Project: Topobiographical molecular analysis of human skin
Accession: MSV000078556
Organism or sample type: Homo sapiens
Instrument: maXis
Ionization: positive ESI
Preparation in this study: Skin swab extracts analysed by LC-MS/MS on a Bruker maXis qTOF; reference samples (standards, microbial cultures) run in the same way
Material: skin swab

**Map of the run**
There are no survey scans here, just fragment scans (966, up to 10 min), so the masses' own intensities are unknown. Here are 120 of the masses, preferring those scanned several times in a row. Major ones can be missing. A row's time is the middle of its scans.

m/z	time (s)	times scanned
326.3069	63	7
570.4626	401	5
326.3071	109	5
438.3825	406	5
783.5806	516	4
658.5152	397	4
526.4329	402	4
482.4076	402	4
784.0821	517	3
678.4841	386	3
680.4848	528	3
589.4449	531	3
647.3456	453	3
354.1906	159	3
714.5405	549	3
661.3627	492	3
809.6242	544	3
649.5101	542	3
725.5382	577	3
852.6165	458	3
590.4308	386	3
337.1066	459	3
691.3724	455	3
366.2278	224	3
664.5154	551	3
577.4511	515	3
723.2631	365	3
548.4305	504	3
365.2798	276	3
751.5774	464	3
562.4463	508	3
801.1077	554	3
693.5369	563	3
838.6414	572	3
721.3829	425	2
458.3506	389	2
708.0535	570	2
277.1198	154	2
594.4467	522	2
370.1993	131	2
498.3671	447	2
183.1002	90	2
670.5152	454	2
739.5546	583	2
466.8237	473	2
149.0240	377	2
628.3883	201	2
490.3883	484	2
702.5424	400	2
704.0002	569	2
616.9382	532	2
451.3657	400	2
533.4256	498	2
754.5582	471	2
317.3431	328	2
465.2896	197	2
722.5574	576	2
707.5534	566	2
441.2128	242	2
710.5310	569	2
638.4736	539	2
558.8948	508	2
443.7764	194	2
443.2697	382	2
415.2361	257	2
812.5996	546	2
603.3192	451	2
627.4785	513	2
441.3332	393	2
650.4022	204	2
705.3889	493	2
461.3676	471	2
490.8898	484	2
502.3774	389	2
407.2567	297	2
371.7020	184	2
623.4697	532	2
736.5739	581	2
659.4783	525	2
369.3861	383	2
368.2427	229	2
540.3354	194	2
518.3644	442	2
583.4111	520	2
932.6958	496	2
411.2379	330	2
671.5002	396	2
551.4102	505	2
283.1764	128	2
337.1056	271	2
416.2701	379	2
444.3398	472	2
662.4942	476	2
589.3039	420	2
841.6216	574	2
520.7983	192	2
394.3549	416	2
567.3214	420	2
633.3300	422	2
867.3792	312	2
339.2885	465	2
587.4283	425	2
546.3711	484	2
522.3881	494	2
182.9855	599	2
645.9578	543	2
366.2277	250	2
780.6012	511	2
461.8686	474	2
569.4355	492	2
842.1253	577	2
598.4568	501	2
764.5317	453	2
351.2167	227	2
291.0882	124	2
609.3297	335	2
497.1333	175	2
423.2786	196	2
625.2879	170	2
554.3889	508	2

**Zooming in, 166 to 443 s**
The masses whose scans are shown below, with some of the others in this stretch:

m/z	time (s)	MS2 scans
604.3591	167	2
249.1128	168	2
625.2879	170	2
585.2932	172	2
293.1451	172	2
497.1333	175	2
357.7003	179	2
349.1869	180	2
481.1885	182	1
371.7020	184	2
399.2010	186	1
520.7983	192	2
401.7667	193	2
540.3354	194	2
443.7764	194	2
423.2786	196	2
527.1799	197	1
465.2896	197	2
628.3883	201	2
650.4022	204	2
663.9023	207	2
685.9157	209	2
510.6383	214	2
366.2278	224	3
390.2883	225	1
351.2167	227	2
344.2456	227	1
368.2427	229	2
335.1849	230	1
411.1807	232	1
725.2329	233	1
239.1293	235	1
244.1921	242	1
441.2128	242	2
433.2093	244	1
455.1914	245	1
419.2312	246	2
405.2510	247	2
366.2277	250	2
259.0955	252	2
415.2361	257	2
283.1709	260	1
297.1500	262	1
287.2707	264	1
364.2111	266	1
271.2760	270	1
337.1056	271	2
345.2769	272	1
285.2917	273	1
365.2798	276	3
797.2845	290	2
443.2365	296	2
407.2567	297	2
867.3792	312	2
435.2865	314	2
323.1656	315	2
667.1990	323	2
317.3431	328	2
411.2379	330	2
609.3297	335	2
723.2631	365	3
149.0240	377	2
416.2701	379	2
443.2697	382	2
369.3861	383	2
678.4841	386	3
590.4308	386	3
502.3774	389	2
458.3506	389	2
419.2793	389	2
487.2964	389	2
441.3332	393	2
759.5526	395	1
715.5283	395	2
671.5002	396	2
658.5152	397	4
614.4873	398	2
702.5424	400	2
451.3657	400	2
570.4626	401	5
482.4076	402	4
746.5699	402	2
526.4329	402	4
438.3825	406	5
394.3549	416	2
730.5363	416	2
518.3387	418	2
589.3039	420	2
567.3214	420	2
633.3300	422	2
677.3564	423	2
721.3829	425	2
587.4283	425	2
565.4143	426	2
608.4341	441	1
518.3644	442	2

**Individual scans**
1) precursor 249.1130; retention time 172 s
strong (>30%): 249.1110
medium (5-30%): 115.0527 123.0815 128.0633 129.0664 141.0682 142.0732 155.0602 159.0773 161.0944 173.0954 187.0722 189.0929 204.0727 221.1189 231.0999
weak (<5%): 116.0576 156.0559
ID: Best ion formula, uncertain: C14H17O4+.
Annotated peaks:
m/z 115.0527 C9H7+
m/z 123.0815 C8H11O+
m/z 141.0682 C11H9+
m/z 161.0944 C11H13O+ loss of C3H4O3
m/z 173.0954 C12H13O+ loss of C2H4O3
m/z 187.0722 C12H11O2+ loss of C2H6O2
m/z 231.0999 C14H15O3+ loss of H2O
m/z 249.1110 precursor

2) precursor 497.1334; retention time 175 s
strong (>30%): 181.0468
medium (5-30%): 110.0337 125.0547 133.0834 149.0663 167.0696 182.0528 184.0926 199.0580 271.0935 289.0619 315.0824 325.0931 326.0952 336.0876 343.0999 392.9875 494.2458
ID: Best ion formula, uncertain: C22H25O13+. This scan alone may not settle the call.
Annotated peaks:
m/z 133.0834 C6H13O3+
m/z 167.0696 C9H11O3+
m/z 181.0468 C9H9O4+
m/z 199.0580 C9H11O5+
m/z 271.0935 C16H15O4+
m/z 315.0824 C17H15O6+
m/z 325.0931 C15H17O8+
m/z 343.0999 C15H19O9+

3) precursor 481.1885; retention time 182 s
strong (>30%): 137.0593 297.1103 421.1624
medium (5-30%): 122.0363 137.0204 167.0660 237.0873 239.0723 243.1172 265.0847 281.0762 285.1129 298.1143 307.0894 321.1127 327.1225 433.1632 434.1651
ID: Best ion formula, uncertain: C27H29O8+. This scan alone may not settle the call.
Annotated peaks:
m/z 137.0593 C8H9O2+
m/z 237.0873 C16H13O2+
m/z 239.0723 C8H15O8+
m/z 243.1172 C19H15+
m/z 265.0847 C17H13O3+
m/z 281.0762 C17H13O4+
m/z 285.1129 C17H17O4+
m/z 297.1103 C18H17O4+
m/z 321.1127 C20H17O4+
m/z 327.1225 C19H19O5+
m/z 421.1624 C25H25O6+ loss of C2H4O2
m/z 433.1632 C26H25O6+ loss of CH4O2

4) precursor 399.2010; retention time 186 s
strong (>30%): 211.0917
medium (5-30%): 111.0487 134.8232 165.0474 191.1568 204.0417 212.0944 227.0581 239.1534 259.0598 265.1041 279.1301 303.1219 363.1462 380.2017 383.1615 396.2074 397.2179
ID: Best ion formula, uncertain: C18H32NaO8+. Another ion of the same compound would help confirm this.
Annotated peaks:
m/z 211.0917 C9H16NaO4+
m/z 265.1041 C12H18NaO5+
m/z 383.1615 C17H28NaO8+ loss of CH4

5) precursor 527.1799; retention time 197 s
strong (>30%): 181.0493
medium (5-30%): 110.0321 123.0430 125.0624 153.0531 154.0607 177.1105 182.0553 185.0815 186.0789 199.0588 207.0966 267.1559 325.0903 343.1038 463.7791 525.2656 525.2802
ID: Best ion formula, uncertain: C24H31O13+.
Chance of each structure for C24H30O13 [M+H]+:
0.23 COc1cc(C(=O)OCC2OC(Oc3cc(OC)c(OC)c(OC)c3)C(O)C(O)C2O)cc(OC)c1O
0.03 COc1cc(OC)c(OC2OC(COC(=O)c3cc(OC)c(O)c(OC)c3)C(O)C(O)C2O)c(OC)c1 (in silico)
0.74 something else
Annotated peaks:
m/z 123.0430 C7H7O2+
m/z 153.0531 C8H9O3+
m/z 177.1105 C8H17O4+
m/z 181.0493 C9H9O4+
m/z 185.0815 C9H13O4+
m/z 199.0588 C9H11O5+
m/z 267.1559 C15H23O4+
m/z 325.0903 C15H17O8+
m/z 343.1038 C15H19O9+

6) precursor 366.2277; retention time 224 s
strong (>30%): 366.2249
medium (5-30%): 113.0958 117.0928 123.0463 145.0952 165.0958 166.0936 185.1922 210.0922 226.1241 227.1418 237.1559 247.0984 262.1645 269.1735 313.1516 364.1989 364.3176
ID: Best ion formula, uncertain: C18H33NNaO5+. Another ion of the same compound would help confirm this.

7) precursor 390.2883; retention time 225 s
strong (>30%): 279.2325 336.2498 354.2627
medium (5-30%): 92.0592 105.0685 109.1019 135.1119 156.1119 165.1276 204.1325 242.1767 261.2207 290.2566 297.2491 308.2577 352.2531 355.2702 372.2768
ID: Best ion formula, uncertain: C20H40NO6+. This scan alone may not settle the call.
Chance of each structure for C20H39NO6 [M+H]+:
0.10 O=C(O)CNC(=O)CCCCCCCC(O)C(O)CCCCCCCCO (in silico)
0.90 something else
Annotated peaks:
m/z 105.0685 C8H9+
m/z 109.1019 C8H13+
m/z 165.1276 C11H17O+
m/z 261.2207 C18H29O+
m/z 279.2325 C18H31O2+
m/z 308.2577 C19H34NO2+
m/z 336.2498 C20H34NO3+ loss of 3 H2O
m/z 354.2627 C20H36NO4+ loss of 2 H2O
m/z 372.2768 C20H38NO5+ loss of H2O

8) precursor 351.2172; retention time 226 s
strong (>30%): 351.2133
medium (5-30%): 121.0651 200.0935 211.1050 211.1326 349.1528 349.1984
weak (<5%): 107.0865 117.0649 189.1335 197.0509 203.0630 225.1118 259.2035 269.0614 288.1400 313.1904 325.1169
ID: Best ion formula, uncertain: C18H32NaO5+. Another ion of the same compound would help confirm this.

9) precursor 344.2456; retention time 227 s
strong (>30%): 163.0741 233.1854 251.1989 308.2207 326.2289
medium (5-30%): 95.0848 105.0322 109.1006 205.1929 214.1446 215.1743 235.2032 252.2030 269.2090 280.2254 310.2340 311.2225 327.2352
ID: Best ion formula, uncertain: C18H34NO5+.
Chance of each structure for C18H33NO5 [M+H]+:
0.11 O=C(O)CNC(=O)CCCCCCCCC(=O)CCCCCCO (in silico)
0.89 something else
Annotated peaks:
m/z 95.0848 C7H11+
m/z 105.0322 C7H5O+
m/z 109.1006 C8H13+
m/z 163.0741 C10H11O2+
m/z 205.1929 C15H25+
m/z 214.1446 C11H20NO3+
m/z 235.2032 C16H27O+
m/z 251.1989 C16H27O2+ loss of C2H7NO3
m/z 269.2090 C16H29O3+ loss of C2H5NO2
m/z 280.2254 C17H30NO2+ loss of CH2O2 + H2O
m/z 308.2207 C18H30NO3+ loss of 2 H2O
m/z 326.2289 C18H32NO4+ loss of H2O

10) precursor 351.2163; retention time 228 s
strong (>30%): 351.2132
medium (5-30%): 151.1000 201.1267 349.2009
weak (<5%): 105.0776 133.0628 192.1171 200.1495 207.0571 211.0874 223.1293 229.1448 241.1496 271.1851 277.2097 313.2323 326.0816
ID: Best ion formula, uncertain: C18H32NaO5+. Another ion of the same compound would help confirm this.

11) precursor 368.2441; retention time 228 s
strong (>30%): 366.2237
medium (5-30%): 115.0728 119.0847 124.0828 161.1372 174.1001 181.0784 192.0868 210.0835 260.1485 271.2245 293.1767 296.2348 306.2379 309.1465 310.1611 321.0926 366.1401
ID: Best ion formula, uncertain: C18H35NNaO5+. Another ion of the same compound would help confirm this.

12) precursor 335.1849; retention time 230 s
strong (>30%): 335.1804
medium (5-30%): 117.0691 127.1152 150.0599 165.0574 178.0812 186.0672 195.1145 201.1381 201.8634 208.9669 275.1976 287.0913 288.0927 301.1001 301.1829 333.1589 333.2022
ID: Best ion formula, uncertain: C17H28NaO5+. Another ion of the same compound would help confirm this.

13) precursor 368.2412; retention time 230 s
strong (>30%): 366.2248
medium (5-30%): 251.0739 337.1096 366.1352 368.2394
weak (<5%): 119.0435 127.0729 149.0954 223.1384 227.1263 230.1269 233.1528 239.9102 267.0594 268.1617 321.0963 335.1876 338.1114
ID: Best ion formula, uncertain: C18H35NNaO5+. Another ion of the same compound would help confirm this.

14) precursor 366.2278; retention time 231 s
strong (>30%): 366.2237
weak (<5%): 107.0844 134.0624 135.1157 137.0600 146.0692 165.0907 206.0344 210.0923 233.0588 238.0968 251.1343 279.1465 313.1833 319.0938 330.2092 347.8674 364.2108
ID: Best ion formula, uncertain: C18H33NNaO5+. Another ion of the same compound would help confirm this.

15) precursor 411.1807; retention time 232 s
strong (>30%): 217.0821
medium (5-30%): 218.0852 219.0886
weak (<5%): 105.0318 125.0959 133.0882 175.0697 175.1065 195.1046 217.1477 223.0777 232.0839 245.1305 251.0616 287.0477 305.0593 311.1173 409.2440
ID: Best ion formula, uncertain: C22H28NaO6+.
Annotated peaks:
m/z 217.0821 C11H14NaO3+
m/z 287.0477 C13H12NaO6+

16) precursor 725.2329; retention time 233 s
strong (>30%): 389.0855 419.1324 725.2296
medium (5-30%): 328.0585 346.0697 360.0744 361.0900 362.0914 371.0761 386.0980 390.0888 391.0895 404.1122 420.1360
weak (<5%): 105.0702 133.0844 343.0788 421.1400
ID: [M+H]+ of C33H40O18; a weak lead is Natsudaidain 3-(4-O-3-hydroxy-3-methylglutaroylglucoside), COc1ccc(-c2oc3c(OC)c(OC)c(OC)c(OC)c3c(=O)c2OC2OC(CO)C(OC(=O)CC(C)(O)CC(=O)O)C(O)C2O)cc1OC or something close to it. Likely class: Flavonoids.
Chance of each structure for C33H40O18 [M+H]+:
0.43 Natsudaidain 3-(4-O-3-hydroxy-3-methylglutaroylglucoside), COc1ccc(-c2oc3c(OC)c(OC)c(OC)c(OC)c3c(=O)c2OC2OC(CO)C(OC(=O)CC(C)(O)CC(=O)O)C(O)C2O)cc1OC
0.36 COc1ccc(-c2oc3c(OC)c(OC)c(OC)c(OC)c3c(=O)c2OC2OC(COC(=O)CC(C)(O)CC(=O)O)C(O)C(O)C2O)cc1OC
0.21 something else
Annotated peaks:
m/z 105.0702 C8H9+
m/z 133.0844 C6H13O3+
m/z 343.0788 C18H15O7+
m/z 361.0900 C18H17O8+
m/z 389.0855 C19H17O9+
m/z 725.2296 precursor

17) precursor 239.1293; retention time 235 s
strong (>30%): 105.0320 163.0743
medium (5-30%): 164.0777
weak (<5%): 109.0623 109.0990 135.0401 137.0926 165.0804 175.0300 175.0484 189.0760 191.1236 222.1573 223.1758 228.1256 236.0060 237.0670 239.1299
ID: Likely formula C13H18O4 ([M+H]+, ion C13H19O4+). This scan alone may not settle the call.
Chance of each structure for C13H18O4 [M+H]+:
0.14 1-(2-hydroxypropoxy)propan-2-yl benzoate, CC(O)COCC(C)OC(=O)c1ccccc1
0.07 1-(1-hydroxypropan-2-yloxy)propan-2-yl benzoate, CC(CO)OCC(C)OC(=O)c1ccccc1
0.06 2-(2-hydroxypropoxy)propyl benzoate, CC(O)COC(C)COC(=O)c1ccccc1
0.04 3-(3-hydroxypropoxy)propyl benzoate, O=C(OCCCOCCCO)c1ccccc1
0.03 2-(1-hydroxypropan-2-yloxy)propyl benzoate, CC(CO)OC(C)COC(=O)c1ccccc1
0.66 something else
Annotated peaks:
m/z 105.0320 C7H5O+
m/z 163.0743 C10H11O2+ loss of C3H8O2

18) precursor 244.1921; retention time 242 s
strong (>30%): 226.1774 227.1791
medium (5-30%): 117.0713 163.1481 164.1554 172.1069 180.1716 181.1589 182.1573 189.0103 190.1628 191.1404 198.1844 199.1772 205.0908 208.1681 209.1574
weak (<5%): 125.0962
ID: Likely formula C13H25NO3 ([M+H]+, ion C13H26NO3+).
Annotated peaks:
m/z 125.0962 C8H13O+
m/z 163.1481 C12H19+
m/z 180.1716 C12H22N+ loss of CH2O2 + H2O
m/z 181.1589 C12H21O+ loss of CH5NO2
m/z 191.1404 C13H19O+ loss of 2 H2O + NH3
m/z 198.1844 C12H24NO+ loss of CH2O2
m/z 208.1681 C13H22NO+ loss of 2 H2O
m/z 226.1774 C13H24NO2+ loss of H2O

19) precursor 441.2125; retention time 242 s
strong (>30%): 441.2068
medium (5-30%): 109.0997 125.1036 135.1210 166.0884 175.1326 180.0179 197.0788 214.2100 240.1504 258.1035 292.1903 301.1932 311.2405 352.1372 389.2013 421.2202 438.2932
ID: Best ion formula, uncertain: C20H34NaO9+. Another ion of the same compound would help confirm this.

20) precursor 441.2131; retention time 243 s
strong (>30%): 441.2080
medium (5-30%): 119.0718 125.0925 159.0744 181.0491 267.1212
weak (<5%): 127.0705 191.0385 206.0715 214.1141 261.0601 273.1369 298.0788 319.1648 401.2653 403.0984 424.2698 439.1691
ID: Best ion formula, uncertain: C20H34NaO9+. Another ion of the same compound would help confirm this.

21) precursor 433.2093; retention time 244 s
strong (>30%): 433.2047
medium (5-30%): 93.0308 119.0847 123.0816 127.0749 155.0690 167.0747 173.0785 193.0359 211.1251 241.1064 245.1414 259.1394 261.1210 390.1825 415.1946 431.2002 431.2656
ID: Best ion formula, uncertain: C20H33O10+. This scan alone may not settle the call.

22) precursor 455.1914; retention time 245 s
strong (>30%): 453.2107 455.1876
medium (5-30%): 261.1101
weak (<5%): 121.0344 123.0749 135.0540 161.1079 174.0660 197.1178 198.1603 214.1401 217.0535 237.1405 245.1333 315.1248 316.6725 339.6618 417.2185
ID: Best ion formula, uncertain: C20H32NaO10+. Another ion of the same compound would help confirm this.

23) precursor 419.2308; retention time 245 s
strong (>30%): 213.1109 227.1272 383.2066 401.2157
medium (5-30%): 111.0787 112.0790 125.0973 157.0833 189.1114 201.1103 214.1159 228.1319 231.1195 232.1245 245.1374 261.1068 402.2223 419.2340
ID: Best ion formula, uncertain: C20H35O9+.
Annotated peaks:
m/z 111.0787 C7H11O+
m/z 125.0973 C8H13O+
m/z 157.0833 C8H13O3+
m/z 189.1114 C9H17O4+
m/z 201.1103 C10H17O4+
m/z 213.1109 C11H17O4+
m/z 227.1272 C12H19O4+
m/z 231.1195 C11H19O5+
m/z 245.1374 C12H21O5+
m/z 383.2066 C20H31O7+ loss of 2 H2O
m/z 401.2157 C20H33O8+ loss of H2O

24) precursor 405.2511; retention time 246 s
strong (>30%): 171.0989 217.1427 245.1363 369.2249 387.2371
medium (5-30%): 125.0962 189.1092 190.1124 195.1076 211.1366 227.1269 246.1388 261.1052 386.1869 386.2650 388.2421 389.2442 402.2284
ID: Best ion formula, uncertain: C20H37O8+.
Annotated peaks:
m/z 125.0962 C8H13O+
m/z 171.0989 C9H15O3+
m/z 189.1092 C9H17O4+
m/z 217.1427 C11H21O4+
m/z 227.1269 C12H19O4+
m/z 245.1363 C12H21O5+
m/z 369.2249 C20H33O6+ loss of 2 H2O
m/z 387.2371 C20H35O7+ loss of H2O

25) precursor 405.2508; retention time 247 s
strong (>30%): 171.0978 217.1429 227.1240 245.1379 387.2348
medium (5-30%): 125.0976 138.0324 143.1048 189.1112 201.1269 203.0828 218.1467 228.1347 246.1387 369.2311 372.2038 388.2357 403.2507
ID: Best ion formula, uncertain: C20H37O8+.
Annotated peaks:
m/z 143.1048 C8H15O2+
m/z 189.1112 C9H17O4+
m/z 201.1269 C14H17O+
m/z 203.0828 C16H11+
m/z 217.1429 C11H21O4+
m/z 227.1240 C12H19O4+
m/z 245.1379 C12H21O5+
m/z 387.2348 C20H35O7+ loss of H2O

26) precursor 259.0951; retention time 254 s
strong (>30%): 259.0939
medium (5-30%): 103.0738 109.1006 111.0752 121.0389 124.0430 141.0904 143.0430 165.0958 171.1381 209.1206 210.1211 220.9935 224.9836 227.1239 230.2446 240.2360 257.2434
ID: Best ion formula, uncertain: C13H16NaO4+. Another ion of the same compound would help confirm this. Much of the strong signal is not assigned to this ion.

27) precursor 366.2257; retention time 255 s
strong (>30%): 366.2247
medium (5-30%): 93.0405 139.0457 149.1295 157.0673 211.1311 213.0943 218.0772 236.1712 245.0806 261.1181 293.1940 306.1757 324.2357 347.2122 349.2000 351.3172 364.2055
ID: Best ion formula, uncertain: C18H33NNaO5+. Another ion of the same compound would help confirm this.

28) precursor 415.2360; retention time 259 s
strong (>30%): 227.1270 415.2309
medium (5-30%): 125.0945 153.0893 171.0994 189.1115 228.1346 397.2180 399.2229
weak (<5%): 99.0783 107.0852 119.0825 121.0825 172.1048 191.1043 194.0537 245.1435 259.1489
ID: Best ion formula, uncertain: C21H35O8+. Possibly formed in the source.
Annotated peaks:
m/z 99.0783 C6H11O+
m/z 107.0852 C8H11+
m/z 125.0945 C8H13O+
m/z 153.0893 C9H13O2+
m/z 171.0994 C9H15O3+
m/z 189.1115 C9H17O4+
m/z 191.1043 C12H15O2+
m/z 227.1270 C12H19O4+
m/z 397.2180 C21H33O7+ loss of H2O
m/z 415.2309 precursor

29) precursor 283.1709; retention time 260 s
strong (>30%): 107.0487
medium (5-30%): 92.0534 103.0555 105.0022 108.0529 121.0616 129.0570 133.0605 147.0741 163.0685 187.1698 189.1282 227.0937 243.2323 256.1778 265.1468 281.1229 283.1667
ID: Best ion formula, uncertain: C19H23O2+.
Annotated peaks:
m/z 103.0555 C8H7+
m/z 107.0487 C7H7O+
m/z 189.1282 C13H17O+ loss of C6H6O

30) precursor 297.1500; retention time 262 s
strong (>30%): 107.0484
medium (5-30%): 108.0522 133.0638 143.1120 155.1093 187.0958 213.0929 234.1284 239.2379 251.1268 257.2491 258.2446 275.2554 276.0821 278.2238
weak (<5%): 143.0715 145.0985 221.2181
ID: Likely formula C19H20O3 ([M+H]+, ion C19H21O3+).
Annotated peaks:
m/z 107.0484 C7H7O+
m/z 133.0638 C9H9O+
m/z 145.0985 C11H13+

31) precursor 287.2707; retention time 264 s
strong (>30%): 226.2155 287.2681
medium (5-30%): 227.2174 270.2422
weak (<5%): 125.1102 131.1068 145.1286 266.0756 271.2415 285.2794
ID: Best ion formula, uncertain: C16H35N2O2+. This scan alone may not settle the call.
Chance of each structure for C16H34N2O2 [M+H]+:
0.10 N-[2-(2-hydroxyethylamino)ethyl]dodecanamide, CCCCCCCCCCCC(=O)NCCNCCO
0.07 N-[2-(2-aminoethoxy)ethyl]dodecanamide, CCCCCCCCCCCC(=O)NCCOCCN
0.83 something else
Annotated peaks:
m/z 226.2155 C14H28NO+ loss of C2H7NO
m/z 270.2422 C16H32NO2+ loss of NH3
m/z 287.2681 precursor

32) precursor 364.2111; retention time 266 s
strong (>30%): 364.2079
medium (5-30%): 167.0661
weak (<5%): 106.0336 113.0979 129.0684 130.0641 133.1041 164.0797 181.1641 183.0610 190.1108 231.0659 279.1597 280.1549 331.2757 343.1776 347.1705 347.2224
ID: Best ion formula, uncertain: C18H31NNaO5+. Another ion of the same compound would help confirm this.

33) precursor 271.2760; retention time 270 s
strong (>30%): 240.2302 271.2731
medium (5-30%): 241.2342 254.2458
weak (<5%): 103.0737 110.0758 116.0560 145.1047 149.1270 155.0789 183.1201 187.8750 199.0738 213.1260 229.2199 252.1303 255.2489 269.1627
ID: [M+H]+ of C16H34N2O; a weak lead is putrescine-C12:0, CCCCCCCCCCCC(=O)NCCCCN or something close to it. This scan alone may not settle the call.
Annotated peaks:
m/z 240.2302 C15H30NO+ loss of CH5N
m/z 254.2458 C16H32NO+ loss of NH3
m/z 271.2731 precursor

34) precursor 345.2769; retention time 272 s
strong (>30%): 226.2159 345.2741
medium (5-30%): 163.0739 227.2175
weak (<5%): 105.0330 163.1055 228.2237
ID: [M+H]+ of C18H36N2O4; a weak lead is CCCCCCCCCCCC(=O)NCCN(CCO)CC(=O)O or something close to it. Likely class: Carboxylic acids and derivatives.
Annotated peaks:
m/z 163.0739 C10H11O2+
m/z 226.2159 C14H28NO+
m/z 345.2741 precursor

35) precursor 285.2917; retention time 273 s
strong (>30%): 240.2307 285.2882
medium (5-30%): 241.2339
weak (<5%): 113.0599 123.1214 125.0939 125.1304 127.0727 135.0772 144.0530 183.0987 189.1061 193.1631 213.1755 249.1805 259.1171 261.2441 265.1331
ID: Best ion formula, uncertain: C17H37N2O+. This scan alone may not settle the call.
Chance of each structure for C17H36N2O [M+H]+:
0.09 N-[2-(dimethylamino)ethyl]tridecanamide, CCCCCCCCCCCCC(=O)NCCN(C)C
0.08 N-[3-(Dimethylamino)propyl]dodecanamide, CCCCCCCCCCCC(=O)NCCCN(C)C
0.04 N-[3-(ethylamino)propyl]dodecanamide, CCCCCCCCCCCC(=O)NCCCNCC
0.79 something else
Annotated peaks:
m/z 240.2307 C15H30NO+ loss of C2H7N
m/z 285.2882 precursor

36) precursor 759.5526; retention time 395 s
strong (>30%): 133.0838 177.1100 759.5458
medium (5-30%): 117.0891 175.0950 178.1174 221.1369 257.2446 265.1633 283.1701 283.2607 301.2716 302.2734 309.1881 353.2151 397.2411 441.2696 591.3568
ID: Likely formula C38H78O14 ([M+H]+, ion C38H79O14+).
Chance of each structure for C38H78O14 [M+H]+:
0.38 CCCCCCCCCCCCOCCOCCOCCOCCOCCOCCOCCOCCOCCOCCOCCOCCOCCO
0.62 something else
Annotated peaks:
m/z 117.0891 C6H13O2+
m/z 133.0838 C6H13O3+
m/z 175.0950 C8H15O4+
m/z 177.1100 C8H17O4+
m/z 221.1369 C10H21O5+
m/z 257.2446 C16H33O2+
m/z 265.1633 C12H25O6+
m/z 283.1701 C19H23O2+
m/z 283.2607 C18H35O2+
m/z 301.2716 C18H37O3+
m/z 309.1881 C14H29O7+
m/z 353.2151 C16H33O8+
m/z 397.2411 C18H37O9+
m/z 441.2696 C20H41O10+
m/z 591.3568 C26H55O14+
m/z 759.5458 precursor

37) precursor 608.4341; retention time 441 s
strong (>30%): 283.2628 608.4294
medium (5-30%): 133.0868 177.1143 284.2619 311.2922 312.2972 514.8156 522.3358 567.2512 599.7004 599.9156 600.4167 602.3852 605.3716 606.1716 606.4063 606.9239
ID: Best ion formula, uncertain: C29H63NNaO10+. Another ion of the same compound would help confirm this.
Annotated peaks:
m/z 133.0868 C6H13O3+
m/z 283.2628 C18H35O2+
m/z 311.2922 C20H39O2+
m/z 608.4294 precursor

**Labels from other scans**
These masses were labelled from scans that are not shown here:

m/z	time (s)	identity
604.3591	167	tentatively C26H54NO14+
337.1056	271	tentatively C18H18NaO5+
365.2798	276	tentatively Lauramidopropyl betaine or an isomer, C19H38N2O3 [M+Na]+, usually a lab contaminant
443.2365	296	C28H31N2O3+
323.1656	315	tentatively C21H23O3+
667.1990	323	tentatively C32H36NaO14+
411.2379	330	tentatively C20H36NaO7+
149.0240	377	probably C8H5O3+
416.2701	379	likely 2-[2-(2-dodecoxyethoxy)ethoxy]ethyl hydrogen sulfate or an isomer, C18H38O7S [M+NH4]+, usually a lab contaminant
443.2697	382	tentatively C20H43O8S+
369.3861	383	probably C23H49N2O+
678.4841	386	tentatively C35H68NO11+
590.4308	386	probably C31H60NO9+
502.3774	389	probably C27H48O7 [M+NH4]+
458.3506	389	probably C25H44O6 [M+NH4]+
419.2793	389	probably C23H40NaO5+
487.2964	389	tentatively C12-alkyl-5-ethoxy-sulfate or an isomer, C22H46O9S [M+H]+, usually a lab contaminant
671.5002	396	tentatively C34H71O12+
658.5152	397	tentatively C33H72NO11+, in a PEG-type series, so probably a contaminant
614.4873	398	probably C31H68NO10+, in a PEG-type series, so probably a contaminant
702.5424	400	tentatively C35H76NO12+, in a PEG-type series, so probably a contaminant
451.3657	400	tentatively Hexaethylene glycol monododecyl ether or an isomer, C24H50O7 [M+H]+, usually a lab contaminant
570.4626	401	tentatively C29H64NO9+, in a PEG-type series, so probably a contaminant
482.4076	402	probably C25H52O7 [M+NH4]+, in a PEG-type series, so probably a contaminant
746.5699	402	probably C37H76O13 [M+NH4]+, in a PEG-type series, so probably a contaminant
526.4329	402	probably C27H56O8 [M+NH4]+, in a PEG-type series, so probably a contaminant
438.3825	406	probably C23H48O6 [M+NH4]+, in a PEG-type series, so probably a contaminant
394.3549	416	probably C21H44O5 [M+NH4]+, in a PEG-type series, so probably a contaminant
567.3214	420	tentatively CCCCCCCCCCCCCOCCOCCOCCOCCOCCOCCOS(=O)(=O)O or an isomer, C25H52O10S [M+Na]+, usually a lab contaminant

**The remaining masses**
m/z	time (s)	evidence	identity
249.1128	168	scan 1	tentatively C14H17O4+
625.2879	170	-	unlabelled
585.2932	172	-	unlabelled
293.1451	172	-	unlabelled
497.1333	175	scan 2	tentatively C22H25O13+
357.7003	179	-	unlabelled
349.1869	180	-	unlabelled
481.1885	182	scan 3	tentatively C27H29O8+
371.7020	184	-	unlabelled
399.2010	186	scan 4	tentatively C18H32NaO8+
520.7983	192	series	probably an ethoxylated polymer, in a series with steps of C2H4O
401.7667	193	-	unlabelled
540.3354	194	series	probably an ethoxylated polymer, in a series with steps of C2H4O
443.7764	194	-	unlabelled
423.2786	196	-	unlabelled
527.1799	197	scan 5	tentatively C24H31O13+
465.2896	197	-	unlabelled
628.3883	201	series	probably an ethoxylated polymer, in a series with steps of C2H4O
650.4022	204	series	probably an ethoxylated polymer, in a series with steps of C2H4O
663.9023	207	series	probably an ethoxylated polymer, in a series with steps of C2H4O
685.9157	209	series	probably an ethoxylated polymer, in a series with steps of C2H4O
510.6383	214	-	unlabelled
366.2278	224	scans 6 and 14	tentatively C18H33NNaO5+
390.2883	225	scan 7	tentatively C20H40NO6+
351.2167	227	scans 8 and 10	tentatively C18H32NaO5+
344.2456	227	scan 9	tentatively C18H34NO5+
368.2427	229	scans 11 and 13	tentatively C18H35NNaO5+
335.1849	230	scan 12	tentatively C17H28NaO5+
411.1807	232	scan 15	tentatively C22H28NaO6+
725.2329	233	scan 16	tentatively Natsudaidain 3-(4-O-3-hydroxy-3-methylglutaroylglucoside) or an isomer, C33H40O18 [M+H]+
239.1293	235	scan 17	probably C13H18O4 [M+H]+
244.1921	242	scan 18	probably C13H25NO3 [M+H]+
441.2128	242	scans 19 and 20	tentatively C20H34NaO9+
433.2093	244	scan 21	tentatively C20H33O10+
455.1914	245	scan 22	tentatively C20H32NaO10+
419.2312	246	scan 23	tentatively C20H35O9+
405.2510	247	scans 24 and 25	tentatively C20H37O8+
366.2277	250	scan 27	tentatively C18H33NNaO5+
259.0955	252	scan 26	tentatively C13H16NaO4+ (the spectrum may be mixed)
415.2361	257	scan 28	tentatively C21H35O8+
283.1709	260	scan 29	tentatively C19H23O2+
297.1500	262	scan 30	probably C19H20O3 [M+H]+
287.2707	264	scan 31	tentatively C16H35N2O2+
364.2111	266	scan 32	tentatively C18H31NNaO5+
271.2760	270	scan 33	tentatively putrescine-C12:0 or an isomer, C16H34N2O [M+H]+
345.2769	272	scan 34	tentatively CCCCCCCCCCCC(=O)NCCN(CCO)CC(=O)O or an isomer, C18H36N2O4 [M+H]+, usually a lab contaminant
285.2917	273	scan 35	tentatively C17H37N2O+
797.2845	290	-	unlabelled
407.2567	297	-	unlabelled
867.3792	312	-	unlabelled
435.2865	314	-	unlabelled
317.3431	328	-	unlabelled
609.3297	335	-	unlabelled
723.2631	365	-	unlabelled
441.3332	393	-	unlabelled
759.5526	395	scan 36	probably C38H78O14 [M+H]+
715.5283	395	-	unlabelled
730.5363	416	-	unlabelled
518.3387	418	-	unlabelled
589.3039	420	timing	probably [M+2Na-H]+ of the molecule that gives 567.3214 (tentatively CCCCCCCCCCCCCOCCOCCOCCOCCOCCOCCOS(=O)(=O)O or an isomer), usually a lab contaminant
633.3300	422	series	probably an ethoxylated polymer, in a series with steps of C2H4O
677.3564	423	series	probably an ethoxylated polymer, in a series with steps of C2H4O
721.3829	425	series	probably an ethoxylated polymer, in a series with steps of C2H4O
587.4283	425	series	probably an ethoxylated polymer, in a series with steps of C2H4O
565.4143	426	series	probably an ethoxylated polymer, in a series with steps of C2H4O
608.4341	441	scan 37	tentatively C29H63NNaO10+
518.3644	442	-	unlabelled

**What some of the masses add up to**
- At 420 s, 2 masses probably come from one molecule, tentatively CCCCCCCCCCCCCOCCOCCOCCOCCOCCOCCOS(=O)(=O)O or an isomer (C25H52O10S), usually a lab contaminant: 567.3214 [M+Na]+ and 589.3039 [M+2Na-H]+.